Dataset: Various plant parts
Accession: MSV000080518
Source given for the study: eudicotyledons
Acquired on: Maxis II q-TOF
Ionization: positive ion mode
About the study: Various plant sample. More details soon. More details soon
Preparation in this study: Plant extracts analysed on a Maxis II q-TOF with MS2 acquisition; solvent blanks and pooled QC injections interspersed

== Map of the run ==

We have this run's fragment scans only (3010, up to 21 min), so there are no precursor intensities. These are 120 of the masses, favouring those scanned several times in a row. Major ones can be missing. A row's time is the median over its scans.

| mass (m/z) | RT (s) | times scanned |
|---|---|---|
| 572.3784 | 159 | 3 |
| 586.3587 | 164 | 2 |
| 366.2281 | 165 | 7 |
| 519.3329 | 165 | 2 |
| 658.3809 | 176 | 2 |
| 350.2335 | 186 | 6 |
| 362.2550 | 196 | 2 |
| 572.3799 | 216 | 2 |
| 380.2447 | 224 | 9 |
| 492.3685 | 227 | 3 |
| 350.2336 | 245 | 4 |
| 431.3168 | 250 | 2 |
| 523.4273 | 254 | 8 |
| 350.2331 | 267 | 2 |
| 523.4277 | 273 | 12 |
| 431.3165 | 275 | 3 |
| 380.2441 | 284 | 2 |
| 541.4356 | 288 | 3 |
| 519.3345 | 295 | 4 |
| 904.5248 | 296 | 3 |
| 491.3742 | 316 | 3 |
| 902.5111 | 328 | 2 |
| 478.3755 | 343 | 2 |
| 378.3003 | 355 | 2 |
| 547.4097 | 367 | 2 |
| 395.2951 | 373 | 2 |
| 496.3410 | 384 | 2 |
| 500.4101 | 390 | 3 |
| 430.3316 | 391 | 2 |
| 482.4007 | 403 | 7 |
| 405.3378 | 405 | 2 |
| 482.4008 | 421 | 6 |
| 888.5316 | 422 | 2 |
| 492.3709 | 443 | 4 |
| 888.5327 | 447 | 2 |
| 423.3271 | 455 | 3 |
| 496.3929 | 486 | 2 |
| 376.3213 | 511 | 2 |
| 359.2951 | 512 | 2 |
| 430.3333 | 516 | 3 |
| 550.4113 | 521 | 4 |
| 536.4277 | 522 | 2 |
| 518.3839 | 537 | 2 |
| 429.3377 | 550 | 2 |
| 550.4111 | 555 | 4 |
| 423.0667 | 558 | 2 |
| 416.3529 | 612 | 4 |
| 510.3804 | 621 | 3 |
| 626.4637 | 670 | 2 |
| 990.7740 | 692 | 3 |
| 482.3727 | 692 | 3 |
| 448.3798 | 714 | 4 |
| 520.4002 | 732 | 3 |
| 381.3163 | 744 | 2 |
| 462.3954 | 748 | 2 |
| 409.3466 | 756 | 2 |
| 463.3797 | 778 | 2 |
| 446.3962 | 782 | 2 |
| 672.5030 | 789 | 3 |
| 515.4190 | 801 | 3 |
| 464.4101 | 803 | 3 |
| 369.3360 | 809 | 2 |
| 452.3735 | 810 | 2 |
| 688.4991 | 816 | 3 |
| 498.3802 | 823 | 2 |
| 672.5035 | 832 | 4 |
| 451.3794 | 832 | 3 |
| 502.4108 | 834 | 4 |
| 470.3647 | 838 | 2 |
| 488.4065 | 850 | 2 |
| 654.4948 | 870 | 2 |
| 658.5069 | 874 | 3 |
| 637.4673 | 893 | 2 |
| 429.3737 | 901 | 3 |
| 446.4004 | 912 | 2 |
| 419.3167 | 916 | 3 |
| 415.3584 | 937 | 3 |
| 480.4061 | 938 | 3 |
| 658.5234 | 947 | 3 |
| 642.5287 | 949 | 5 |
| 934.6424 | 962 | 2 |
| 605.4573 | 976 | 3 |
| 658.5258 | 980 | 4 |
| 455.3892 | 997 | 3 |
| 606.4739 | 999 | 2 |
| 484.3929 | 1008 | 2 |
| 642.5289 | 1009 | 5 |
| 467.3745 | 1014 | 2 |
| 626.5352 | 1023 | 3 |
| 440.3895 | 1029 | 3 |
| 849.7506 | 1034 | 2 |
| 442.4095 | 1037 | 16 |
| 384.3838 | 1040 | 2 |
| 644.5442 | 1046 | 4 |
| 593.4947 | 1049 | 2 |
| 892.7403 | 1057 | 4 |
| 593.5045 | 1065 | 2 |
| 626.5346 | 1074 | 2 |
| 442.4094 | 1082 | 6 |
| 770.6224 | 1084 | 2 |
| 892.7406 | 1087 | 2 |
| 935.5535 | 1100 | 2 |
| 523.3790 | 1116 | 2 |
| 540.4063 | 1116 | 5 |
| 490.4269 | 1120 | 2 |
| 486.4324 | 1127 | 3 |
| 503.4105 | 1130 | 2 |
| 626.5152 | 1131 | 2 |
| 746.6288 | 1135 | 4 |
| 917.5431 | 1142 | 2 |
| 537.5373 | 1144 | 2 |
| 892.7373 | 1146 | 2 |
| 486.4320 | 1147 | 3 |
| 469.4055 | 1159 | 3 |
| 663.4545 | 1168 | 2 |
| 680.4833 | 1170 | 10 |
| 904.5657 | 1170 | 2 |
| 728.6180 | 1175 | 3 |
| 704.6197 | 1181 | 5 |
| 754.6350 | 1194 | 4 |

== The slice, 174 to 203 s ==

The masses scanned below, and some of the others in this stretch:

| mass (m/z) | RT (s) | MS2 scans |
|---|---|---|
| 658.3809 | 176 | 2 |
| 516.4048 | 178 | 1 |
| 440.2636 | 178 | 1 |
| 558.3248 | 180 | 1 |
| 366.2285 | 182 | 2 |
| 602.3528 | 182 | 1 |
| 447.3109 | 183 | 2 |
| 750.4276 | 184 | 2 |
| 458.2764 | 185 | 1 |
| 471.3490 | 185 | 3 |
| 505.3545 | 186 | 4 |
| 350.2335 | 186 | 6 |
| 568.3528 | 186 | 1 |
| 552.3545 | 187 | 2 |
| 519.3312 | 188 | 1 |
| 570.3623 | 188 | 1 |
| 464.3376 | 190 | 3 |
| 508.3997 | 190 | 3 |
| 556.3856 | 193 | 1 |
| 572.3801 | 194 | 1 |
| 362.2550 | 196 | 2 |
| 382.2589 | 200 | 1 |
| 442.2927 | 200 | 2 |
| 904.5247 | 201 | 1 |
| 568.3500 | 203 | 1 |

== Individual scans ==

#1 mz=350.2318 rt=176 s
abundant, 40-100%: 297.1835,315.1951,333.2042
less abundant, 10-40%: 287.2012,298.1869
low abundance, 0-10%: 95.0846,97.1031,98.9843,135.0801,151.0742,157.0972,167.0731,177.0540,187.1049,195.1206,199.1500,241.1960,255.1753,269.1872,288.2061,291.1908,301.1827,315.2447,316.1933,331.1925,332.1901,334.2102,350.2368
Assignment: C20H32NO4+; most likely C20H28O4 as [M+NH4]+. No structure assigned.
Peaks: 333.2042 = C20H29O4+ (NH3 lost) | 315.1951 = C20H27O3+ (H2O + NH3 lost) | 297.1835 = C20H25O2+ (2 H2O + NH3 lost) | 287.2012 = C19H27O2+ (CH5NO2 lost) | 177.0540 = C10H9O3+

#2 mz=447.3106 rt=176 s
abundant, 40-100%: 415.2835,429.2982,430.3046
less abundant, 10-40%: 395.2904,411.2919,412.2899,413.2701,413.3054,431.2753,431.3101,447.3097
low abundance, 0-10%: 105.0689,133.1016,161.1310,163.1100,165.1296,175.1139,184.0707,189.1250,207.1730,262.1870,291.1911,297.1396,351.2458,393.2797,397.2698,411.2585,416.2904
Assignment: Mass differences fit H2O to 429.2982, CH4O to 415.2835. No formula scored well. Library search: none.

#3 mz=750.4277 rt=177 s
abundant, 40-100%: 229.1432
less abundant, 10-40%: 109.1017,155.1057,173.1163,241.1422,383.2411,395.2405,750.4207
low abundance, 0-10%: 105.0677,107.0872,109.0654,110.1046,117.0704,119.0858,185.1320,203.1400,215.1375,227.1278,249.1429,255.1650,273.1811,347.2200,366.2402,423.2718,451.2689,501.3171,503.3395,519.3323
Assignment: Fragments with one fitting formula: 119.0858 C9H11+, 109.1017 C8H13+. No formula scored well. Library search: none.

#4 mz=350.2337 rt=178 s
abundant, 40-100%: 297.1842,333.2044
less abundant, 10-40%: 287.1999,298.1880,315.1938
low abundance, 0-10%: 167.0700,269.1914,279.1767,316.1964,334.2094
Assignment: C20H32NO4+; most likely C20H28O4 as [M+NH4]+. No structure assigned.
Peaks: 333.2044 = C20H29O4+ (NH3 lost) | 315.1938 = C20H27O3+ (H2O + NH3 lost) | 297.1842 = C20H25O2+ (2 H2O + NH3 lost) | 287.1999 = C19H27O2+ (CH5NO2 lost) | 269.1914 = C19H25O+

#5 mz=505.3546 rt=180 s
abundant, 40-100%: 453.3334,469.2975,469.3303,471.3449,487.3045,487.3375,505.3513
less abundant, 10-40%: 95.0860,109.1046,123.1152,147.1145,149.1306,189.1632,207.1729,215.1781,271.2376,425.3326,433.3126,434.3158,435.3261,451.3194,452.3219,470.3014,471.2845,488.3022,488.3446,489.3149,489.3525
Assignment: Best ion formula, uncertain: C30H49O6+.

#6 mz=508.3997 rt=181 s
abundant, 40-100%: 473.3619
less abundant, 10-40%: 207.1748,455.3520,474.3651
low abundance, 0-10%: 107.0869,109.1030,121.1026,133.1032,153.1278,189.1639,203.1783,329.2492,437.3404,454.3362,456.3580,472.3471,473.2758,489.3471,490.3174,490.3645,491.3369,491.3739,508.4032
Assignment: C30H54NO5+; most likely C30H50O5 as [M+NH4]+. No structure assigned.
Peaks: 508.4032 = precursor | 491.3739 = C30H51O5+ (NH3 lost) | 473.3619 = C30H49O4+ (H2O + NH3 lost) | 455.3520 = C30H47O3+ (2 H2O + NH3 lost) | 437.3404 = C30H45O2+ | 207.1748 = C14H23O+

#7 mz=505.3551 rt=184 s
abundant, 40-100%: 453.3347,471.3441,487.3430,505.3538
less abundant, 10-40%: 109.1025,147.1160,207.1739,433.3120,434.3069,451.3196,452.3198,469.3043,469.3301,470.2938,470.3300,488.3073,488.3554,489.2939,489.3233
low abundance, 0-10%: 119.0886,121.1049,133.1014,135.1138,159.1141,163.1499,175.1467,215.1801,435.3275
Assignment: Best ion formula, uncertain: C30H49O6+. A better scan would help confirm this.

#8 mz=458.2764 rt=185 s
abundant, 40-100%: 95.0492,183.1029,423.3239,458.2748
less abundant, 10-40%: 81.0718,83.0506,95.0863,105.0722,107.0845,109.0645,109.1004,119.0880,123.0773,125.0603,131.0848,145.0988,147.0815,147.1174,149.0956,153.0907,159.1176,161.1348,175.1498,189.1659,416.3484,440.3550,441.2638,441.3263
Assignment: Fragments with one fitting formula: 159.1176 C12H15+, 131.0848 C10H11+, 125.0603 C7H9O2+, 109.1004 C8H13+, 95.0863 C7H11+, 95.0492 C6H7O+. No formula scored well. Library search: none.

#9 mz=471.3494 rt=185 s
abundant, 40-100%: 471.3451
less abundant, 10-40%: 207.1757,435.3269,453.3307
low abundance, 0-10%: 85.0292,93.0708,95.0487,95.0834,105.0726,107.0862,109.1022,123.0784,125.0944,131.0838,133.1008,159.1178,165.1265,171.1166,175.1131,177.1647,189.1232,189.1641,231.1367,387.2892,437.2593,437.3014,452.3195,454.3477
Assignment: Best ion formula, uncertain: C30H47O4+.

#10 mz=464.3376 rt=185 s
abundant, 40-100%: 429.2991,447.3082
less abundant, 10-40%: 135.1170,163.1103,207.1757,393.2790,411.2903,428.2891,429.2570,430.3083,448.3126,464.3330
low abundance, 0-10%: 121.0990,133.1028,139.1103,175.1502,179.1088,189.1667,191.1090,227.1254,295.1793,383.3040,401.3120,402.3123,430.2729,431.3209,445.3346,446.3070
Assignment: C27H46NO5+; most likely C27H42O5 as [M+NH4]+. No structure assigned.
Peaks: 464.3330 = precursor | 447.3082 = C27H43O5+ (NH3 lost) | 430.3083 = C27H42O4+• | 429.2991 = C27H41O4+ (H2O + NH3 lost) | 411.2903 = C27H39O3+ (2 H2O + NH3 lost) | 393.2790 = C27H37O2+

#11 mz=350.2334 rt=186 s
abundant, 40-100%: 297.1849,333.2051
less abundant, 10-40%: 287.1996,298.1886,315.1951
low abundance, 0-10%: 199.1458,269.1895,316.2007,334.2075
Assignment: C20H32NO4+; most likely C20H28O4 as [M+NH4]+. No structure assigned.
Peaks: 333.2051 = C20H29O4+ (NH3 lost) | 315.1951 = C20H27O3+ (H2O + NH3 lost) | 297.1849 = C20H25O2+ (2 H2O + NH3 lost) | 287.1996 = C19H27O2+ (CH5NO2 lost) | 269.1895 = C19H25O+

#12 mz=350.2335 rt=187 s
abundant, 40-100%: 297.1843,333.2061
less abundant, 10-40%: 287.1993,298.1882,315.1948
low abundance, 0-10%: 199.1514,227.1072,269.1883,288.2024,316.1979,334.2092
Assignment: C20H32NO4+; most likely C20H28O4 as [M+NH4]+. No structure assigned.
Peaks: 333.2061 = C20H29O4+ (NH3 lost) | 315.1948 = C20H27O3+ (H2O + NH3 lost) | 297.1843 = C20H25O2+ (2 H2O + NH3 lost) | 287.1993 = C19H27O2+ (CH5NO2 lost)

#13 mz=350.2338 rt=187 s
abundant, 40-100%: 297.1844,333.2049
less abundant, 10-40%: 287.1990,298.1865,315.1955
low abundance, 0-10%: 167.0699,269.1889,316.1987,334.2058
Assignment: C20H32NO4+; most likely C20H28O4 as [M+NH4]+. No structure assigned.
Peaks: 333.2049 = C20H29O4+ (NH3 lost) | 315.1955 = C20H27O3+ (H2O + NH3 lost) | 297.1844 = C20H25O2+ (2 H2O + NH3 lost) | 287.1990 = C19H27O2+ (CH5NO2 lost) | 269.1889 = C19H25O+

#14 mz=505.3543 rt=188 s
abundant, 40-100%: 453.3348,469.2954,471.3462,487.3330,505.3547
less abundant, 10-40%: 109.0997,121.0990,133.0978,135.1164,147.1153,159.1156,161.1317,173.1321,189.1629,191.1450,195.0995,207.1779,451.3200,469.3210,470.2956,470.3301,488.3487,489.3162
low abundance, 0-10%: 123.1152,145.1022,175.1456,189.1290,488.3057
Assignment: Best ion formula, uncertain: C30H49O6+. Another ion of the same compound would help confirm this.

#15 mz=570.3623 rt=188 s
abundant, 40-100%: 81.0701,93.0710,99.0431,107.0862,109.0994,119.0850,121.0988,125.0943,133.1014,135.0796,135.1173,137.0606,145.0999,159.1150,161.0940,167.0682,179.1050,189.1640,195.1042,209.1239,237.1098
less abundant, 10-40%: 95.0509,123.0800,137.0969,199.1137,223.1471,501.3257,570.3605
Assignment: Composition C30H52NO9+; not identified further. A better scan would help confirm this.

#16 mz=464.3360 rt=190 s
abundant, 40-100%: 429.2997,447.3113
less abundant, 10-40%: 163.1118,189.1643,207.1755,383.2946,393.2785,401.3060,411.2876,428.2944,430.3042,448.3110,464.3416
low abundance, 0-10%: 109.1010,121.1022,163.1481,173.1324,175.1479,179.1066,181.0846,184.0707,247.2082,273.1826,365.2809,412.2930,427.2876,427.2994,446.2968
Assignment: C27H46NO5+; most likely C27H42O5 as [M+NH4]+. No structure assigned.
Peaks: 464.3416 = precursor | 447.3113 = C27H43O5+ (NH3 lost) | 429.2997 = C27H41O4+ (H2O + NH3 lost) | 428.2944 = C27H40O4+• | 411.2876 = C27H39O3+ (2 H2O + NH3 lost) | 401.3060 = C26H41O3+ (CH5NO2 lost) | 393.2785 = C27H37O2+ | 383.2946 = C26H39O2+ | 189.1643 = C14H21+ | 179.1066 = C11H15O2+ | 173.1324 = C13H17+ | 163.1118 = C11H15O+ | 109.1010 = C8H13+

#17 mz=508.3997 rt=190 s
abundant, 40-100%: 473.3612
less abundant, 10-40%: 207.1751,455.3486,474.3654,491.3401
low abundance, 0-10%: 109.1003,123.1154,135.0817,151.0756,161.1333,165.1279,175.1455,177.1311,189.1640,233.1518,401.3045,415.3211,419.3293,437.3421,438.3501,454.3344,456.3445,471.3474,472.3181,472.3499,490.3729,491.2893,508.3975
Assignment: Best ion formula, uncertain: C30H54NO5+. A better scan would help confirm this.
Peaks: 508.3975 = precursor | 473.3612 = C30H49O4+ (H2O + NH3 lost) | 437.3421 = C30H45O2+ | 419.3293 = C30H43O+ | 207.1751 = C14H23O+ | 189.1640 = C14H21+ | 109.1003 = C8H13+

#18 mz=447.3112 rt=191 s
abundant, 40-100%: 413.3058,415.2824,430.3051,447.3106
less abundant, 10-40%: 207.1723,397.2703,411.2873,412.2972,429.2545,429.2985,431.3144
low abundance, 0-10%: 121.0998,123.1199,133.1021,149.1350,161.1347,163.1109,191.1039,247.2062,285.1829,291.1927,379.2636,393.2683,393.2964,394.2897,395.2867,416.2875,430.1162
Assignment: Composition C27H43O5+; not identified further. A better scan would help confirm this.

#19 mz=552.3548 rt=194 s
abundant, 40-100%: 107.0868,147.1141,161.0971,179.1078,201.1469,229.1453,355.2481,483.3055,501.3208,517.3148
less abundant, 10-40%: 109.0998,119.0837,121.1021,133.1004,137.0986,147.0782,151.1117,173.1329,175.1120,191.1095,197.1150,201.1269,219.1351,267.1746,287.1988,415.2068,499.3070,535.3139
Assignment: Best ion formula, uncertain: C30H50NO8+. Another ion of the same compound would help confirm this.

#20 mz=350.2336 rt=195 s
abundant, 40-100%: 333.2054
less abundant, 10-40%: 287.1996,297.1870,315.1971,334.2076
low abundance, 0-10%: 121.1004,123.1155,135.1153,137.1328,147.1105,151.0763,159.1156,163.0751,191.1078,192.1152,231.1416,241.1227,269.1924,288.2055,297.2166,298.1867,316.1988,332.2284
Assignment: C20H32NO4+; most likely C20H28O4 as [M+NH4]+. No structure assigned. A better scan would help confirm this.
Peaks: 333.2054 = C20H29O4+ (NH3 lost) | 315.1971 = C20H27O3+ (H2O + NH3 lost) | 287.1996 = C19H27O2+ (CH5NO2 lost)

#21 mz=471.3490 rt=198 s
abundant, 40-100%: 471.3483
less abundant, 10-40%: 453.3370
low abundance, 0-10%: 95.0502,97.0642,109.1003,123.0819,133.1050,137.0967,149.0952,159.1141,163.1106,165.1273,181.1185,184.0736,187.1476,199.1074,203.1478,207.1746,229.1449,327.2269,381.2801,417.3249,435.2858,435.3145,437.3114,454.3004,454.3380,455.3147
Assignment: Best ion formula, uncertain: C30H47O4+.

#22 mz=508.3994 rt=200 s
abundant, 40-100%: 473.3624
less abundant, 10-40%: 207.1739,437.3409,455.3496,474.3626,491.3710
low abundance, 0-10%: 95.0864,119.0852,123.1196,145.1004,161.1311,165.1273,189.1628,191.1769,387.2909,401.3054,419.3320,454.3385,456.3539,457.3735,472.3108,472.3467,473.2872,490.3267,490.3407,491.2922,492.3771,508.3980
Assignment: C30H54NO5+; most likely C30H50O5 as [M+NH4]+. No structure assigned.
Peaks: 508.3980 = precursor | 491.3710 = C30H51O5+ (NH3 lost) | 473.3624 = C30H49O4+ (H2O + NH3 lost) | 455.3496 = C30H47O3+ (2 H2O + NH3 lost) | 437.3409 = C30H45O2+ | 207.1739 = C14H23O+

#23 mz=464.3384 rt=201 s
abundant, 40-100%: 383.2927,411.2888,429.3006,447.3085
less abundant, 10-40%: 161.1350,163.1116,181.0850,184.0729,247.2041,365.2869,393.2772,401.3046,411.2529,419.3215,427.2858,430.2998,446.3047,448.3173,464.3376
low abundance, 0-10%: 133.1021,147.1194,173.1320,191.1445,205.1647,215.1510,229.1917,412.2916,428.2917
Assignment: C27H46NO5+; most likely C27H42O5 as [M+NH4]+. No structure assigned.
Peaks: 464.3376 = precursor | 448.3173 = C27H44O5+• | 447.3085 = C27H43O5+ (NH3 lost) | 446.3047 = C27H42O5+• | 429.3006 = C27H41O4+ (H2O + NH3 lost) | 411.2888 = C27H39O3+ (2 H2O + NH3 lost) | 401.3046 = C26H41O3+ (CH5NO2 lost) | 393.2772 = C27H37O2+ | 383.2927 = C26H39O2+ | 181.0850 = C10H13O3+ | 173.1320 = C13H17+ | 163.1116 = C11H15O+

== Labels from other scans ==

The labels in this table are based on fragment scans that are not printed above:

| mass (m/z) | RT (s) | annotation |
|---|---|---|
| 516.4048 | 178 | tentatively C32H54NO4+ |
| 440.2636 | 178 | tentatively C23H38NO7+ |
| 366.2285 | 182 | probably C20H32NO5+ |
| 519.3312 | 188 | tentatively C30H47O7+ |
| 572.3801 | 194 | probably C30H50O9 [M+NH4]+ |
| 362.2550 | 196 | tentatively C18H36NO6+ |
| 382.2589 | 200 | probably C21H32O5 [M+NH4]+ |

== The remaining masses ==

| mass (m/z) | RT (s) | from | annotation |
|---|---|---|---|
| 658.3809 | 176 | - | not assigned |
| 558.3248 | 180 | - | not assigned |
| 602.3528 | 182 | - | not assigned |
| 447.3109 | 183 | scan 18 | probably C27H43O5+ |
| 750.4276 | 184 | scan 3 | not assigned |
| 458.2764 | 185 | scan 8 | not assigned |
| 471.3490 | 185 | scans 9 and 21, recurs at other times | tentatively C30H47O4+ (perhaps background, or a peak's tail) |
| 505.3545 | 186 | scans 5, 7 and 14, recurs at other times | tentatively C30H49O6+ (perhaps background, or a peak's tail) |
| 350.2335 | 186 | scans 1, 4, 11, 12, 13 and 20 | probably C20H28O4 [M+NH4]+ |
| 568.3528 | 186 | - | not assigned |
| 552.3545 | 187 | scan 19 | tentatively C30H50NO8+ |
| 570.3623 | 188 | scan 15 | probably C30H52NO9+ |
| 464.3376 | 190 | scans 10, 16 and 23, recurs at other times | probably C27H42O5 [M+NH4]+ (perhaps background, or a peak's tail) |
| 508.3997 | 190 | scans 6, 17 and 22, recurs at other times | probably C30H50O5 [M+NH4]+ (perhaps background, or a peak's tail) |
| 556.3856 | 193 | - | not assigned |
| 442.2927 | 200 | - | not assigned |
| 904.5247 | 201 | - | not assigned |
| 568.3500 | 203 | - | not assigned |